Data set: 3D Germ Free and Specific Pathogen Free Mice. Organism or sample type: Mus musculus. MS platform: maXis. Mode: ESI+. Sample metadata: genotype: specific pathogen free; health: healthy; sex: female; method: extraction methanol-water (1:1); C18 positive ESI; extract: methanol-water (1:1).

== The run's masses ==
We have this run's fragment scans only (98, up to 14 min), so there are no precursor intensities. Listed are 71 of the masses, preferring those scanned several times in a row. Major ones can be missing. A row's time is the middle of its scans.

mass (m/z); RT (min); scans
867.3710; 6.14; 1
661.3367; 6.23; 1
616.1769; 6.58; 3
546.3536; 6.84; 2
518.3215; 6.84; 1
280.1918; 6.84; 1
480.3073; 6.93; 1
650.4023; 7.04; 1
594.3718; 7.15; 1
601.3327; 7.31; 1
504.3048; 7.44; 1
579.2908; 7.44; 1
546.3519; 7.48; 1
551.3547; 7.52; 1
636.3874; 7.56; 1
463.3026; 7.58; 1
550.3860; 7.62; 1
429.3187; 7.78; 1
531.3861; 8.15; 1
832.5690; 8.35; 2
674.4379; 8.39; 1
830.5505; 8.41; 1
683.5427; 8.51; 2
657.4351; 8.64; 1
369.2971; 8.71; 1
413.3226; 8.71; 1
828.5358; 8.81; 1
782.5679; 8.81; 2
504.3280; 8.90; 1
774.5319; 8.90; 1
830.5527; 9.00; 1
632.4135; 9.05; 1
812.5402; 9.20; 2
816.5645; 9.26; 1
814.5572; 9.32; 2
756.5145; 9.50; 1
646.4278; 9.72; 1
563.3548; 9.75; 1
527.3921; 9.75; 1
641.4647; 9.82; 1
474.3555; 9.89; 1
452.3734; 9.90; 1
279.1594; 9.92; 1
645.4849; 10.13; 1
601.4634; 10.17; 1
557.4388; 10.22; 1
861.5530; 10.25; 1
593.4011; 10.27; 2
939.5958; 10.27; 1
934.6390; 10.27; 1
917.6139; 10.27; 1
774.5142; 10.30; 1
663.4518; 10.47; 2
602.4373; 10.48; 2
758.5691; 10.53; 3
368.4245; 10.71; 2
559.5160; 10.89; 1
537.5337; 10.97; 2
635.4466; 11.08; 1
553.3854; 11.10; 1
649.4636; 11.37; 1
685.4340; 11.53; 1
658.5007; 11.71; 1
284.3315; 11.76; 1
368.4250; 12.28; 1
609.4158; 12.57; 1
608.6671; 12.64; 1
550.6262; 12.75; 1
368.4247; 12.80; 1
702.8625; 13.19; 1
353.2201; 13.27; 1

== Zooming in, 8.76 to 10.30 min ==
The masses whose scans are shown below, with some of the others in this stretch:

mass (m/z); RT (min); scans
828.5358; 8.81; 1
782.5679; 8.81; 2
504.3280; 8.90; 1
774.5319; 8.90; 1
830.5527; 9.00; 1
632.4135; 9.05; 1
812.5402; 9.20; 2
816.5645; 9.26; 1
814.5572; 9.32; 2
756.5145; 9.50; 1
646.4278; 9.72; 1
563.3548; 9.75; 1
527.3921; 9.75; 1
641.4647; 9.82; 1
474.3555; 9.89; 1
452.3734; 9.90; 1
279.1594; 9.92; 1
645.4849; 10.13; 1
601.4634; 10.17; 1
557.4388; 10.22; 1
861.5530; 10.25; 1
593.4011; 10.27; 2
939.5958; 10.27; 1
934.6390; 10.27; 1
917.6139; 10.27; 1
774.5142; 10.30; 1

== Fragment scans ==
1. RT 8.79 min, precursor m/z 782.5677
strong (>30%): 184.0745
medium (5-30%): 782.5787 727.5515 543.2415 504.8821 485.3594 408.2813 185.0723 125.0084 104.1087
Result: Likely formula C44H80NO8P ([M+H]+, ion C44H81NO8P+). (p = 0.80). Likely class: Glycerophospholipids.
Peak formulas, by exact mass: 485.3594 = C24H54O7P+; 727.5515 = C41H78NO7P+•; 782.5787 = C44H81NO8P+ precursor

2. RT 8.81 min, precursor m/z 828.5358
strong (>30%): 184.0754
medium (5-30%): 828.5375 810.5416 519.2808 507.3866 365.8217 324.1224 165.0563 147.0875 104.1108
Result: A weak lead: PC 36:5;O3, C44H78NO11P, [M+H]+. (p = 0.58).
Peak formulas, by exact mass: 184.0754 = C12H10NO+; 507.3866 = C27H55O8+; 828.5375 = C44H79NO11P+ precursor

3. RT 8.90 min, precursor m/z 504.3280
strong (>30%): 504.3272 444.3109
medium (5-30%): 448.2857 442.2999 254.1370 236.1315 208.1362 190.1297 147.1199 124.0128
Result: Ion formula C27H47NNaO6+; adduct and structure open. This scan alone may not settle the call.

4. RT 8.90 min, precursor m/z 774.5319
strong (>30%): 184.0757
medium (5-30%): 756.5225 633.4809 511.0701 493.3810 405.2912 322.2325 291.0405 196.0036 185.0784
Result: A weak lead: PS 35:2, C41H76NO10P, [M+H]+. This scan alone may not settle the call. (p = 0.58).
Peak formulas, by exact mass: 184.0757 = C12H10NO+; 291.0405 = C14H12O5P+; 493.3810 = C30H54O3P+

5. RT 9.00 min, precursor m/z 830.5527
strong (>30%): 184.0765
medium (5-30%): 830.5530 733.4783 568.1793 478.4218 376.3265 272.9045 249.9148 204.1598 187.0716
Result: Ion formula C44H81NO11P+; adduct and structure open.

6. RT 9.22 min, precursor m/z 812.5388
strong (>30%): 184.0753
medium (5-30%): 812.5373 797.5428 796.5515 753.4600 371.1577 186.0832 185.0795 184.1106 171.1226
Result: Best ion formula, uncertain: C44H79NO10P+. This scan alone may not settle the call. (p = 0.88).
Peak formulas, by exact mass: 184.0753 = C12H10NO+; 184.1106 = C6H19NO3P+; 812.5373 = C44H79NO10P+ precursor

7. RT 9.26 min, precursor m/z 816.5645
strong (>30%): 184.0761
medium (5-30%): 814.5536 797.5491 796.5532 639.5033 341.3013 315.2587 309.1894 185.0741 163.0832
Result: A weak lead: PC 36:4;O2, C44H80NO10P, [M+H]+. What was isolated is the M+2 isotope of that ion. (p = 0.61)

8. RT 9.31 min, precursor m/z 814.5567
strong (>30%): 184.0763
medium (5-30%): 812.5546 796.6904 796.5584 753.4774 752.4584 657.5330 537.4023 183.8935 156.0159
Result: Probably PC 36:4;O2, C44H80NO10P, as [M+H]+. (p = 0.75).
Peak formulas, by exact mass: 184.0763 = C12H10NO+

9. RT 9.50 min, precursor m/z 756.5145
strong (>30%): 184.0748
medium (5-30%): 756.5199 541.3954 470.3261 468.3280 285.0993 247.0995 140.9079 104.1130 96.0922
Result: A weak lead: PS 35:2, C41H76NO10P, [M+H-H2O]+. (p = 0.58).
Peak formulas, by exact mass: 184.0748 = C12H10NO+; 247.0995 = C17H13NO+•; 285.0993 = C16H15NO4+•; 470.3261 = C22H49NO7P+; 756.5199 = C41H75NO9P+ precursor

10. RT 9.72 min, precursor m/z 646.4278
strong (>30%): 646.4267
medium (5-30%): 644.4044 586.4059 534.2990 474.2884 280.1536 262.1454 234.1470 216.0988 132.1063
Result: Losses from the precursor: C2H4O2 to 586.4059.

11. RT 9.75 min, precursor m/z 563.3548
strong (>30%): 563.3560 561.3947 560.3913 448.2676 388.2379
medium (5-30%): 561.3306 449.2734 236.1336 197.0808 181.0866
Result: Best ion formula, uncertain: C30H52NaO8+. This scan alone may not settle the call. Much of the strong signal is not assigned to this ion.

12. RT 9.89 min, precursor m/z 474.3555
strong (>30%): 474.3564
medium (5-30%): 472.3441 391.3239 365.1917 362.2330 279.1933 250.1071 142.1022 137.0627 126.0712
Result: Best ion formula, uncertain: C29H48NO4+. This scan alone may not settle the call.

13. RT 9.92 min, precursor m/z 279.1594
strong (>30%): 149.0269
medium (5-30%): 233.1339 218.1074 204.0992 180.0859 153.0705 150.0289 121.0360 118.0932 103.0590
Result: Best ion formula, uncertain: C16H23O4+. Much of the strong signal is not assigned to this ion.

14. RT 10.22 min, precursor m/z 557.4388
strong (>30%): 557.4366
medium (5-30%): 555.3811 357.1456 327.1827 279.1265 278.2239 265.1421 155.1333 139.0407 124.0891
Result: Best ion formula, uncertain: C30H62NaO7+. Another ion of the same compound would help confirm this.

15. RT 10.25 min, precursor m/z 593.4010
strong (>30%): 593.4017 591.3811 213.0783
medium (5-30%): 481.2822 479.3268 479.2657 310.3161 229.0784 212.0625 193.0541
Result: Best ion formula, uncertain: C32H58NaO8+. This scan alone may not settle the call.

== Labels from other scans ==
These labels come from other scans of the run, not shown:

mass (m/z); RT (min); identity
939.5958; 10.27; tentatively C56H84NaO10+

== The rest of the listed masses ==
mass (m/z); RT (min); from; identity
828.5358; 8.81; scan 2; tentatively PC 36:5;O3, C44H78NO11P [M+H]+
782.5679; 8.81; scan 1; probably C44H80NO8P [M+H]+
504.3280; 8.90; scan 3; probably C27H47NNaO6+
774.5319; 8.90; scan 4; tentatively PS 35:2, C41H76NO10P [M+H]+
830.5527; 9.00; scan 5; probably C44H81NO11P+
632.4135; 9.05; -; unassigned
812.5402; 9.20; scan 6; tentatively C44H79NO10P+
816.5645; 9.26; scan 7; perhaps an isotope peak of C44H81NO10P+
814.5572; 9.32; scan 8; likely PC 36:4;O2, C44H80NO10P [M+H]+
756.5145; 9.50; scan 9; tentatively PS 35:2, C41H76NO10P [M+H-H2O]+
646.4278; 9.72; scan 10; unassigned
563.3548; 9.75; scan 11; tentatively C30H52NaO8+ (the spectrum may be mixed)
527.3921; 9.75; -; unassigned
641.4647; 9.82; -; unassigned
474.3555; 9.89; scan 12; tentatively C29H48NO4+
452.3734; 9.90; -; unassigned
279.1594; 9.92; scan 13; tentatively C16H23O4+ (the spectrum may be mixed)
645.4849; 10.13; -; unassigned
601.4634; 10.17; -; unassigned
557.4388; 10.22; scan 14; tentatively C30H62NaO7+
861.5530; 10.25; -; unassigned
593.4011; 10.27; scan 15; tentatively C32H58NaO8+
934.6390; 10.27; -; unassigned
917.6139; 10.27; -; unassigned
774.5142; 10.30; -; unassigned